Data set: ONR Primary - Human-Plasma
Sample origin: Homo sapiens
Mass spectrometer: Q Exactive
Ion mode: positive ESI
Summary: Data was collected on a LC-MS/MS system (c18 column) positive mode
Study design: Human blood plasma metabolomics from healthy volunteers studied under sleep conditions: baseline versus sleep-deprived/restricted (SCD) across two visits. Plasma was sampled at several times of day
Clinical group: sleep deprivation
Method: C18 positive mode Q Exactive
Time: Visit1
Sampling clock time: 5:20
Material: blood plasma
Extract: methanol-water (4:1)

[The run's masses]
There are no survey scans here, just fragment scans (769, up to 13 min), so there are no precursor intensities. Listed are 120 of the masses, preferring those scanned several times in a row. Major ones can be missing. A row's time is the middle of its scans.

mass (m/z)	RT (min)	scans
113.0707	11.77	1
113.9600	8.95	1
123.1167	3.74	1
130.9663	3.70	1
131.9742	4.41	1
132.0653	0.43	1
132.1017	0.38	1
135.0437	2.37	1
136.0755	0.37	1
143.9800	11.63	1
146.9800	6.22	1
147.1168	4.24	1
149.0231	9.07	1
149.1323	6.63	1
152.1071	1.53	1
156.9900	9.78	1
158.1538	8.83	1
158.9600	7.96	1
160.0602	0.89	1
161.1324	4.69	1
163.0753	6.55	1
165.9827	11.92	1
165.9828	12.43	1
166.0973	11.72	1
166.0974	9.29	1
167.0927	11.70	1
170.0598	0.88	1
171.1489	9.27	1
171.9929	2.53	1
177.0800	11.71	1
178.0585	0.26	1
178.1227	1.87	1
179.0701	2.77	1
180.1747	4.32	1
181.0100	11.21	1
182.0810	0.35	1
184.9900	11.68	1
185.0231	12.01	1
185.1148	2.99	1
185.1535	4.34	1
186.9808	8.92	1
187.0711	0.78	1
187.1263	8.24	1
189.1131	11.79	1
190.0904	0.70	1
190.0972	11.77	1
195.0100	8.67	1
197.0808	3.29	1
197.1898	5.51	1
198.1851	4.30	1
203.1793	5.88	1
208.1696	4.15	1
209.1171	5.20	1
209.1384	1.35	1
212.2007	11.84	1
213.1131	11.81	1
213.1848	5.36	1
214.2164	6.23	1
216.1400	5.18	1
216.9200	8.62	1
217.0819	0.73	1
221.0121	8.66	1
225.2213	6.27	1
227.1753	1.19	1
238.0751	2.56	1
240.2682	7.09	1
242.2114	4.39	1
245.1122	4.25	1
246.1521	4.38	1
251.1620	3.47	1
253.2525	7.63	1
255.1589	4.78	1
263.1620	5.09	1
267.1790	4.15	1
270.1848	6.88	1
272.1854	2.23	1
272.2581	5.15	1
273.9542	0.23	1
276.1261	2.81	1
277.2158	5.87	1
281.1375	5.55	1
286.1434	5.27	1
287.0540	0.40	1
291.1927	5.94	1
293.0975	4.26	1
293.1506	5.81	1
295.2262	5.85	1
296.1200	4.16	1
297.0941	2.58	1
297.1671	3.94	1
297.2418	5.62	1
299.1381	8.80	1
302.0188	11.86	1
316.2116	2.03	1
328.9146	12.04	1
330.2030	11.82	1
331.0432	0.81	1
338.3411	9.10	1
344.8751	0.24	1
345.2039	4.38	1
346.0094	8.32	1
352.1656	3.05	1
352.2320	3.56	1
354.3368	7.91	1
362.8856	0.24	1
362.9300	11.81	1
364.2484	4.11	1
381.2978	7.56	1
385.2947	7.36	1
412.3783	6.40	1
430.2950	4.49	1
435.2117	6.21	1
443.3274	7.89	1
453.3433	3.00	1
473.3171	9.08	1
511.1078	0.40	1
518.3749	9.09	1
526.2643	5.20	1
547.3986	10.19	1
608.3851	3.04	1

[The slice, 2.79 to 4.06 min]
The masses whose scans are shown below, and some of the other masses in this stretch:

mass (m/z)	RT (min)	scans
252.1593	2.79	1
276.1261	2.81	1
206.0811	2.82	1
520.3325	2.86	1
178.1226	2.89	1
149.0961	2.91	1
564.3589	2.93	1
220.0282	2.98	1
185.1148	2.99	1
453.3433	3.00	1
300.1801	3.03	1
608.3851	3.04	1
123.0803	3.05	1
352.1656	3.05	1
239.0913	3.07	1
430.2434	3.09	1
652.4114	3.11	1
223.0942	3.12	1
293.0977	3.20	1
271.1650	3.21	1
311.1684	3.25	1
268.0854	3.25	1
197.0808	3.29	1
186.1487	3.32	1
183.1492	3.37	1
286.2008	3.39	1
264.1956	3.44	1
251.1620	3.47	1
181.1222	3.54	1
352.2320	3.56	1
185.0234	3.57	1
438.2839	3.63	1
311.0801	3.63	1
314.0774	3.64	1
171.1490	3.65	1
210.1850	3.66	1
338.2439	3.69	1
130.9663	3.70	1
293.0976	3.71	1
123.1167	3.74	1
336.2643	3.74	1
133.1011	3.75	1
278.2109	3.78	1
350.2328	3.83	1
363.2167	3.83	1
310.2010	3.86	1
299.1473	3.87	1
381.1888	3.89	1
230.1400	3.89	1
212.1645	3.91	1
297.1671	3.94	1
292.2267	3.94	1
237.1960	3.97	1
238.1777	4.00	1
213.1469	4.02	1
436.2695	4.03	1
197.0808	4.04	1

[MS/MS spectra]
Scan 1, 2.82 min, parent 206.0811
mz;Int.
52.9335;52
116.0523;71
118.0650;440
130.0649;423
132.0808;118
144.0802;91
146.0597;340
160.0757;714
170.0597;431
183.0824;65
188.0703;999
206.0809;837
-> Indolelactic acid, C11H11NO3, [M+H]+, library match (level 2). SMILES O=C(O)C(O)Cc1c[nH]c2ccccc12.
Annotated peaks: m/z 206.0809 C11H12NO3+ precursor; m/z 188.0703 C11H10NO2+; m/z 170.0597 C11H8NO+; m/z 160.0757 C10H10NO+; m/z 146.0597 C9H8NO+; m/z 144.0802 C10H10N+; m/z 132.0808 C9H10N+; m/z 130.0649 C9H8N+ indolylmethyl (quinolinium); m/z 118.0650 C8H8N+

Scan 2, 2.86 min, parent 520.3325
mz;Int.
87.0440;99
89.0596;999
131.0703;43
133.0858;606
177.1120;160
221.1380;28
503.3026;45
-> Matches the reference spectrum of undecaethylene glycol. Formula C22H46O12, ion [M+NH4]+, structure OCCOCCOCCOCCOCCOCCOCCOCCOCCOCCOCCO. (Organic oxygen compounds > Organooxygen compounds).
Annotated peaks: m/z 221.1380 C10H21O5+; m/z 177.1120 C8H17O4+; m/z 133.0858 C6H13O3+; m/z 131.0703 C6H11O3+; m/z 89.0596 C4H9O2+; m/z 87.0440 C4H7O2+

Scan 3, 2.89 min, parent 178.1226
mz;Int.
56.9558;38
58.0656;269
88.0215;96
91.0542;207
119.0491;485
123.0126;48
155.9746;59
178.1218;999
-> Composition C11H16NO+; not identified further. Confidence 1.00.
Ranked candidates for C11H16NO [M]+: (3-formylphenyl)methyl-trimethylazanium, C[N+](C)(C)Cc1cccc(C=O)c1 (34%); (2-formylphenyl)methyl-trimethylazanium, C[N+](C)(C)Cc1ccccc1C=O (27%); trimethyl(phenacyl)azanium, C[N+](C)(C)CC(=O)c1ccccc1 (16%); (4-formylphenyl)methyl-trimethylazanium, C[N+](C)(C)Cc1ccc(C=O)cc1 (4%); other (19%)
Annotated peaks: m/z 178.1218 C11H16NO+ precursor; m/z 119.0491 C8H7O+; m/z 91.0542 C7H7+; m/z 58.0656 C3H8N+

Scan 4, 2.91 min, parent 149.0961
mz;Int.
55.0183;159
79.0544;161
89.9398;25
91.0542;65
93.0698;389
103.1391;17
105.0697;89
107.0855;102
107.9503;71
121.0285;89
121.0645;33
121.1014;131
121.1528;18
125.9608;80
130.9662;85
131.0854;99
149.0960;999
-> Composition C10H13O+; not identified further. Confidence 1.00.
Annotated peaks: m/z 149.0960 C10H13O+ precursor; m/z 131.0854 C10H11+; m/z 121.1014 C9H13+; m/z 121.0645 C8H9O+; m/z 107.0855 C8H11+; m/z 105.0697 C8H9+; m/z 93.0698 C7H9+; m/z 91.0542 C7H7+; m/z 79.0544 C6H7+; m/z 55.0183 C3H3O+

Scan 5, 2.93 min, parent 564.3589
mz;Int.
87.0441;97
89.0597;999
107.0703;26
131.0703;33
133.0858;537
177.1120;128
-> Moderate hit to dodecaethylene glycol, OCCOCCOCCOCCOCCOCCOCCOCCOCCOCCOCCOCCO; C24H50O13 as [M+NH4]+. The formula is firmer than the structure. Class: Organic oxygen compounds > Organooxygen compounds.
Annotated peaks: m/z 177.1120 C8H17O4+; m/z 133.0858 C6H13O3+; m/z 131.0703 C6H11O3+; m/z 89.0597 C4H9O2+; m/z 87.0441 C4H7O2+

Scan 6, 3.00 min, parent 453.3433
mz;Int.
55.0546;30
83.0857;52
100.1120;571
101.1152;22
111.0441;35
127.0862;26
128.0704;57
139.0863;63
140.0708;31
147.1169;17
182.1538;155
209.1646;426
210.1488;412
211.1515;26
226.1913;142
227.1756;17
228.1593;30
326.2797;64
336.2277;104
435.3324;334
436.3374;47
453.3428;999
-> Composition C24H45N4O4+; not identified further. Confidence 1.00.
Annotated peaks: m/z 453.3428 C24H45N4O4+ precursor; m/z 435.3324 C24H43N4O3+; m/z 336.2277 C18H30N3O3+; m/z 326.2797 C18H36N3O2+; m/z 228.1593 C12H22NO3+; m/z 226.1913 C12H24N3O+; m/z 210.1488 C12H20NO2+; m/z 209.1646 C12H21N2O+; m/z 182.1538 C11H20NO+; m/z 140.0708 C7H10NO2+; m/z 139.0863 C7H11N2O+; m/z 128.0704 C6H10NO2+; m/z 127.0862 C6H11N2O+; m/z 111.0441 C6H7O2+; m/z 100.1120 C6H14N+; m/z 83.0857 C6H11+; m/z 55.0546 C4H7+

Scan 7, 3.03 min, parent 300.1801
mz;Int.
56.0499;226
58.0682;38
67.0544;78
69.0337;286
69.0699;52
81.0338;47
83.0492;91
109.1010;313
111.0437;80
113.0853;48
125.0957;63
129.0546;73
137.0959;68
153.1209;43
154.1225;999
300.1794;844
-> Composition C15H26NO5+; not identified further. Confidence 1.00.
Annotated peaks: m/z 300.1794 C15H26NO5+ precursor; m/z 154.1225 C9H16NO+; m/z 137.0959 C9H13O+; m/z 129.0546 C6H9O3+; m/z 125.0957 C8H13O+; m/z 111.0437 C6H7O2+; m/z 109.1010 C8H13+; m/z 83.0492 C5H7O+; m/z 81.0338 C5H5O+; m/z 69.0699 C5H9+; m/z 69.0337 C4H5O+; m/z 67.0544 C5H7+; m/z 56.0499 C3H6N+

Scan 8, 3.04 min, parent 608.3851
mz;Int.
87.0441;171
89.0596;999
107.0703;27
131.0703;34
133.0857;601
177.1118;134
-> C26H54O14, seen as [M+NH4]+; assigned to HO-PEG13-OH, OCCOCCOCCOCCOCCOCCOCCOCCOCCOCCOCCOCCOCCO. Confidence 0.97. Likely class: Organooxygen compounds.
Ranked candidates for C26H54O14 [M+NH4]+: HO-PEG13-OH, OCCOCCOCCOCCOCCOCCOCCOCCOCCOCCOCCOCCOCCO (97%); other (3%)
Annotated peaks: m/z 177.1118 C8H17O4+; m/z 133.0857 C6H13O3+; m/z 89.0596 C4H9O2+; m/z 87.0441 C4H7O2+

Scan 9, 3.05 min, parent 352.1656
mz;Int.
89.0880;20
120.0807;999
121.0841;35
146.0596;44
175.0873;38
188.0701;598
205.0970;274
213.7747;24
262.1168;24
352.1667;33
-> [M+H]+, C20H21N3O3, c1cccc(CC(N)C(=O)NC(Cc2c[nH]c3ccccc23)C(=O)O)c1, H-phe-trp-oh [level 2]. (Carboxylic acids and derivatives).
Annotated peaks: m/z 352.1667 C20H22N3O3+ precursor; m/z 205.0970 C11H13N2O2+; m/z 188.0701 C11H10NO2+; m/z 175.0873 C10H11N2O+; m/z 146.0596 C9H8NO+; m/z 120.0807 C8H10N+ phenylalanine immonium

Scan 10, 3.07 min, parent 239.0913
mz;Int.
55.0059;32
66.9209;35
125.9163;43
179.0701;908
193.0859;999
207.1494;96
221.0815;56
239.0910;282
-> C12H15O5+; most likely C12H14O5 as [M+H]+. No structure assigned. Confidence 0.96.
Ranked candidates for C12H14O5 [M+H]+: 3-carboxy-4-methyl-5-propylene-2-furanpropanoic acid, CC=Cc1oc(CCC(=O)O)c(C(=O)O)c1C (19%); 3,4-dimethyl-5-carboxyethyl-2-furanacrylic acid, Cc1c(C=CC(=O)O)oc(CCC(=O)O)c1C (14%); CC1=CC(=O)C(CC(=O)O)(CC(=O)O)C(C)=C1 (4%); CC1=CC=C(C)C(CC(=O)O)(CC(=O)O)C1=O (3%); other (60%)
Annotated peaks: m/z 239.0910 C12H15O5+ precursor; m/z 221.0815 C12H13O4+; m/z 193.0859 C11H13O3+; m/z 179.0701 C10H11O3+

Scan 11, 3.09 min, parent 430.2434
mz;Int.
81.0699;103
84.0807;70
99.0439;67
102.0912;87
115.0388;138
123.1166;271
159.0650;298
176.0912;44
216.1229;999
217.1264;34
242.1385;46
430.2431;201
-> Composition C21H36NO8+; not identified further. Confidence 0.99. Likely class: Carboxylic acids and derivatives.
Annotated peaks: m/z 430.2431 C21H36NO8+ precursor; m/z 242.1385 C12H20NO4+; m/z 216.1229 C10H18NO4+; m/z 176.0912 C7H14NO4+; m/z 159.0650 C7H11O4+; m/z 123.1166 C9H15+; m/z 115.0388 C5H7O3+; m/z 102.0912 C5H12NO+; m/z 99.0439 C5H7O2+; m/z 84.0807 C5H10N+; m/z 81.0699 C6H9+

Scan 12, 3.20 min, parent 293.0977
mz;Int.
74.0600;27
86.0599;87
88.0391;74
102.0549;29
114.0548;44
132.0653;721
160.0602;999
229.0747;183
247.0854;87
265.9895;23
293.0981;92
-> Neutral formula C10H16N2O8 ([M+H]+); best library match EDTA, SMILES O=C(O)CN(CCN(CC(=O)O)CC(=O)O)CC(=O)O. (Organic acids and derivatives > Carboxylic acids and derivatives).
Annotated peaks: m/z 293.0981 C10H17N2O8+ precursor; m/z 160.0602 C6H10NO4+; m/z 132.0653 C5H10NO3+; m/z 114.0548 C5H8NO2+; m/z 102.0549 C4H8NO2+; m/z 88.0391 C3H6NO2+; m/z 86.0599 C4H8NO+; m/z 74.0600 C3H8NO+

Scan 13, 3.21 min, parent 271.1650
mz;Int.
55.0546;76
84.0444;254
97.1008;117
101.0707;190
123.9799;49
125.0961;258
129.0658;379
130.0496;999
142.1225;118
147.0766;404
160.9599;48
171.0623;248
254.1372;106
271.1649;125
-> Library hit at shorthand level: FA 8:1 amide of glutamine | C13H22N2O4 | [M+H]+. Compound class: N-acyl amide.
Annotated peaks: m/z 271.1649 C13H23N2O4+ precursor; m/z 147.0766 C5H11N2O3+; m/z 142.1225 C8H16NO+; m/z 130.0496 C5H8NO3+; m/z 129.0658 C5H9N2O2+; m/z 125.0961 C8H13O+; m/z 101.0707 C4H9N2O+; m/z 97.1008 C7H13+; m/z 84.0444 C4H6NO+; m/z 55.0546 C4H7+

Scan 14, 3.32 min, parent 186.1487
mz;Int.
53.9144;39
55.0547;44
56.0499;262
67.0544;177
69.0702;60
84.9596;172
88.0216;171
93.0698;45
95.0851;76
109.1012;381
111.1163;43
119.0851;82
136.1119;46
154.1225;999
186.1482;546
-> C10H20NO2+; most likely C10H19NO2 as [M+H]+. No structure assigned. Confidence 0.95.
Ranked candidates for C10H19NO2 [M+H]+: methyl 2-[1-(aminomethyl)cyclohexyl]acetate, COC(=O)CC1(CN)CCCCC1 (50%); other (50%)
Annotated peaks: m/z 186.1482 C10H20NO2+ precursor; m/z 154.1225 C9H16NO+; m/z 136.1119 C9H14N+; m/z 119.0851 C9H11+; m/z 111.1163 C8H15+; m/z 109.1012 C8H13+; m/z 95.0851 C7H11+; m/z 93.0698 C7H9+; m/z 69.0702 C5H9+; m/z 67.0544 C5H7+; m/z 56.0499 C3H6N+; m/z 55.0547 C4H7+

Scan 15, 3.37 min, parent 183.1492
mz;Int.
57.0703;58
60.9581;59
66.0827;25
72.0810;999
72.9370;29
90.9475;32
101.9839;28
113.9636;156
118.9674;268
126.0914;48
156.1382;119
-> Composition C10H19N2O+; not identified further. Confidence 1.00.
Annotated peaks: m/z 156.1382 C9H18NO+; m/z 126.0914 C7H12NO+; m/z 72.0810 C4H10N+; m/z 57.0703 C4H9+

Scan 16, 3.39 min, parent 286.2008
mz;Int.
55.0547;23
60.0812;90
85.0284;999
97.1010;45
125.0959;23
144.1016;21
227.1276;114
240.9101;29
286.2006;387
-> Composition C15H28NO4+; not identified further. Confidence 1.00. Likely class: Fatty Acyls.
Annotated peaks: m/z 286.2006 C15H28NO4+ precursor; m/z 227.1276 C12H19O4+; m/z 97.1010 C7H13+; m/z 85.0284 C4H5O2+; m/z 60.0812 C3H10N+

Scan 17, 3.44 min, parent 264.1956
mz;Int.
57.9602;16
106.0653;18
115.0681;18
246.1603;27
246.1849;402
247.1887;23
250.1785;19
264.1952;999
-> C16H26NO2+; most likely C16H25NO2 as [M+H]+. No structure assigned. Confidence 0.79.
Ranked candidates for C16H25NO2 [M+H]+: Fawcettimine, CC1CC2CC(=O)C3CCCN4CCCC23C4(O)C1 (16%); Lycodoline, CC1CC2CC(=O)C3CCCN4CCCC2(O)C34C1 (12%); CC1CC2CC3OC24C(O)CCN2CCCC3C24C1 (9%); other (63%)
Annotated peaks: m/z 264.1952 C16H26NO2+ precursor; m/z 246.1849 C16H24NO+; m/z 106.0653 C7H8N+

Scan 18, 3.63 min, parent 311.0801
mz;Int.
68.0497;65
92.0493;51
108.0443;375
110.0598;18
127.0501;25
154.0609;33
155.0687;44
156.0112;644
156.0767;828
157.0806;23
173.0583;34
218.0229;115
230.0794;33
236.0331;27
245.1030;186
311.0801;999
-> Putatively Sulfadimethoxine (C12H14N4O4S, [M+H]+): O(C)c1cc(NS(=O)(=O)c2ccc(N)cc2)nc(OC)n1 The spectrum does not separate it from Sulfadoxine (COc1ncnc(NS(=O)(=O)c2ccc(N)cc2)c1OC).
Annotated peaks: m/z 311.0801 C12H15N4O4S+ precursor; m/z 245.1030 C12H13N4O2+; m/z 218.0229 C6H8N3O4S+; m/z 156.0767 C6H10N3O2+; m/z 156.0112 C6H6NO2S+; m/z 154.0609 C6H8N3O2+; m/z 127.0501 C5H7N2O2+; m/z 110.0598 C6H8NO+; m/z 108.0443 C6H6NO+; m/z 92.0493 C6H6N+

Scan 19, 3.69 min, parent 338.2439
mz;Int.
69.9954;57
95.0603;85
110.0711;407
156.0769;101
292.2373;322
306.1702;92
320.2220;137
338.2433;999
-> C18H32N3O3+; most likely C18H31N3O3 as [M+H]+. No structure assigned. Confidence 0.96. Likely class: Carboxylic acids and derivatives.
Ranked candidates for C18H31N3O3 [M+H]+: 2-(dodecanoylamino)-3-(1H-imidazol-5-yl)propanoic acid, CCCCCCCCCCCC(=O)NC(Cc1cnc[nH]1)C(=O)O (26%); other (74%)
Annotated peaks: m/z 338.2433 C18H32N3O3+ precursor; m/z 292.2373 C17H30N3O+; m/z 156.0769 C6H10N3O2+; m/z 110.0711 C5H8N3+; m/z 95.0603 C5H7N2+

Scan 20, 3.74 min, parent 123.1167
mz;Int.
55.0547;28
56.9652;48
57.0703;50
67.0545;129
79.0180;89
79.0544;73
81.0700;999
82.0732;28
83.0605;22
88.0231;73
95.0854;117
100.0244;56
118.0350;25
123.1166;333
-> Composition C9H15+; not identified further. Confidence 1.00.
Annotated peaks: m/z 123.1166 C9H15+ precursor; m/z 95.0854 C7H11+; m/z 81.0700 C6H9+; m/z 79.0544 C6H7+; m/z 67.0545 C5H7+; m/z 57.0703 C4H9+

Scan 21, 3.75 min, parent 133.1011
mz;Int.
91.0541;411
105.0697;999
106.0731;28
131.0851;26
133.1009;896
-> Composition C10H13+; not identified further. Confidence 1.00.
Annotated peaks: m/z 133.1009 C10H13+ precursor; m/z 105.0697 C8H9+; m/z 91.0541 C7H7+

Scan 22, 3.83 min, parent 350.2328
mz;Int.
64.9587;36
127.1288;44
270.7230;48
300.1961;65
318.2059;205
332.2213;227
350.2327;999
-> C20H32NO4+; most likely C20H31NO4 as [M+H]+. No structure assigned. Confidence 0.86.
Annotated peaks: m/z 350.2327 C20H32NO4+ precursor; m/z 332.2213 C20H30NO3+; m/z 318.2059 C19H28NO3+; m/z 300.1961 C19H26NO2+

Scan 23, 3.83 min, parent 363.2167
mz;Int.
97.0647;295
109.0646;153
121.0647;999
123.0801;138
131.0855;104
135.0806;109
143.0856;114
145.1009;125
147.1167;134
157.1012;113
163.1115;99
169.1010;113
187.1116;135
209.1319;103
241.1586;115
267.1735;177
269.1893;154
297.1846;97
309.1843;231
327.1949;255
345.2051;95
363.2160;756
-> Level 2: Hydrocortisone | C21H30O5 | [M+H]+ | CC12CCC(=O)C=C1CCC1C2C(O)CC2(C)C1CCC2(O)C(=O)CO.
Annotated peaks: m/z 363.2160 C21H31O5+ precursor; m/z 345.2051 C21H29O4+; m/z 327.1949 C21H27O3+; m/z 309.1843 C21H25O2+; m/z 297.1846 C20H25O2+; m/z 269.1893 C19H25O+; m/z 267.1735 C19H23O+; m/z 241.1586 C17H21O+; m/z 187.1116 C13H15O+; m/z 169.1010 C13H13+; m/z 163.1115 C11H15O+; m/z 157.1012 C12H13+; m/z 147.1167 C11H15+; m/z 145.1009 C11H13+; m/z 143.0856 C11H11+; m/z 135.0806 C9H11O+; m/z 131.0855 C10H11+; m/z 123.0801 C8H11O+; m/z 121.0647 C8H9O+; m/z 109.0646 C7H9O+; m/z 97.0647 C6H9O+

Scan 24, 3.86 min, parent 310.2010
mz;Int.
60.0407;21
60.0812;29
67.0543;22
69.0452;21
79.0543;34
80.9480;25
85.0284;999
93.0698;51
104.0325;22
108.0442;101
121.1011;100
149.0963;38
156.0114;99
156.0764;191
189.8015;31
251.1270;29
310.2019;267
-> acylcarnitine; CAR 10:3; C17H27NO4; [M+H]+.
Annotated peaks: m/z 310.2019 C17H28NO4+ precursor; m/z 121.1011 C9H13+; m/z 108.0442 C6H6NO+; m/z 93.0698 C7H9+; m/z 85.0284 C4H5O2+

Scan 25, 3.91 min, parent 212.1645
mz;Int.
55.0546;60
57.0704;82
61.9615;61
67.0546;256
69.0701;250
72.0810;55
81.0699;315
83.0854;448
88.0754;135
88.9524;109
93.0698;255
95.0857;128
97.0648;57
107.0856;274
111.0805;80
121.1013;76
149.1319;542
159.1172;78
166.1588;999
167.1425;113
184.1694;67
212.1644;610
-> Composition C12H22NO2+; not identified further. Confidence 1.00.
Annotated peaks: m/z 212.1644 C12H22NO2+ precursor; m/z 184.1694 C11H22NO+; m/z 167.1425 C11H19O+; m/z 166.1588 C11H20N+; m/z 159.1172 C12H15+; m/z 149.1319 C11H17+; m/z 121.1013 C9H13+; m/z 111.0805 C7H11O+; m/z 107.0856 C8H11+; m/z 97.0648 C6H9O+; m/z 95.0857 C7H11+; m/z 93.0698 C7H9+; m/z 88.0754 C4H10NO+; m/z 83.0854 C6H11+; m/z 81.0699 C6H9+; m/z 72.0810 C4H10N+; m/z 69.0701 C5H9+; m/z 67.0546 C5H7+; m/z 57.0704 C4H9+; m/z 55.0546 C4H7+

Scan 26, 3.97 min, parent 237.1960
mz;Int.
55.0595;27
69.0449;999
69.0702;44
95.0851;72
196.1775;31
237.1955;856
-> C14H25N2O+; most likely C14H24N2O as [M+H]+. No structure assigned. Confidence 0.98.
Annotated peaks: m/z 237.1955 C14H25N2O+ precursor; m/z 95.0851 C7H11+; m/z 69.0702 C5H9+; m/z 69.0449 C3H5N2+

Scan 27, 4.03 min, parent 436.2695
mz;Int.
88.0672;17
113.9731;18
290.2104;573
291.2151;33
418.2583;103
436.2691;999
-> C24H38NO6+; most likely C24H37NO6 as [M+H]+. No structure assigned. Confidence 0.76.
Annotated peaks: m/z 436.2691 C24H38NO6+ precursor; m/z 418.2583 C24H36NO5+; m/z 290.2104 C18H28NO2+

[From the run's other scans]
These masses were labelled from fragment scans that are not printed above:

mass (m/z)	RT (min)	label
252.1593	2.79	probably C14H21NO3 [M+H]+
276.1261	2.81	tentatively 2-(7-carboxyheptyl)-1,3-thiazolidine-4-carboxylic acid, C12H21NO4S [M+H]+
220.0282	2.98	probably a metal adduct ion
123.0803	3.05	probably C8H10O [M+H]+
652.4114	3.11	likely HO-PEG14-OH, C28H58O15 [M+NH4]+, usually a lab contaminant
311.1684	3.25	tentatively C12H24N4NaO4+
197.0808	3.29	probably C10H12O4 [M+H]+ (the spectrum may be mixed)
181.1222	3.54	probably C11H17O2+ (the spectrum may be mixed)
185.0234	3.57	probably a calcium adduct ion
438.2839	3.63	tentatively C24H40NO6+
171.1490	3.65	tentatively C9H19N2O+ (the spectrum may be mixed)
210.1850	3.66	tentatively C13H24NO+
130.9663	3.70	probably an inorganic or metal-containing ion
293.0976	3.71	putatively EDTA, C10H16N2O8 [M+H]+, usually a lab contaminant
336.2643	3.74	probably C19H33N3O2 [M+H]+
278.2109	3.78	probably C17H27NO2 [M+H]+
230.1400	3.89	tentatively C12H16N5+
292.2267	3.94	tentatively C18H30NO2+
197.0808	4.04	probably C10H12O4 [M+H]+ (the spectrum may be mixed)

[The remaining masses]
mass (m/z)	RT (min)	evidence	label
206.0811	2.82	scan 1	putatively Indolelactic acid, C11H11NO3 [M+H]+
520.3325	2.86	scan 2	putatively undecaethylene glycol, C22H46O12 [M+NH4]+, usually a lab contaminant
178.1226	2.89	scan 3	C11H16NO+
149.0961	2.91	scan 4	C10H13O+
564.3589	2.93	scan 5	tentatively dodecaethylene glycol or an isomer, C24H50O13 [M+NH4]+, usually a lab contaminant
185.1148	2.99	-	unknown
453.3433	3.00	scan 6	C24H45N4O4+
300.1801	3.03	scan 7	C15H26NO5+
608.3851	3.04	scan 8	HO-PEG13-OH, C26H54O14 [M+NH4]+, usually a lab contaminant
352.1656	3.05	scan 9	putatively H-phe-trp-oh, C20H21N3O3 [M+H]+
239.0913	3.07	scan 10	probably C12H14O5 [M+H]+
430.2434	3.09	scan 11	C21H36NO8+
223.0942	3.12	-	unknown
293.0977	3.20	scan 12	putatively EDTA, C10H16N2O8 [M+H]+, usually a lab contaminant
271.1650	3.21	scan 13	putatively FA 8:1 amide of glutamine, C13H22N2O4 [M+H]+
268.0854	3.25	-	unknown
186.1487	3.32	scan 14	probably C10H19NO2 [M+H]+
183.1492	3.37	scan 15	C10H19N2O+
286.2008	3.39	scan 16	C15H28NO4+
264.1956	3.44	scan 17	probably C16H25NO2 [M+H]+
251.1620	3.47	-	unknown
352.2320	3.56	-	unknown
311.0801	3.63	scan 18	putatively Sulfadimethoxine or an isomer, C12H14N4O4S [M+H]+, often an added standard
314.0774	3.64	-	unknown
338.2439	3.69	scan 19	probably C18H31N3O3 [M+H]+
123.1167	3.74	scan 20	C9H15+
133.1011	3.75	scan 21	C10H13+
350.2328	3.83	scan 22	probably C20H31NO4 [M+H]+
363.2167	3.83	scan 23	putatively Hydrocortisone, C21H30O5 [M+H]+
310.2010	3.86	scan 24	CAR 10:3, C17H27NO4 [M+H]+
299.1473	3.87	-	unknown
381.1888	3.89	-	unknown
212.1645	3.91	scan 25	C12H22NO2+
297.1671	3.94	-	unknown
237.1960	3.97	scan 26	probably C14H24N2O [M+H]+
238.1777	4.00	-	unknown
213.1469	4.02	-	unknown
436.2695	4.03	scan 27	probably C24H37NO6 [M+H]+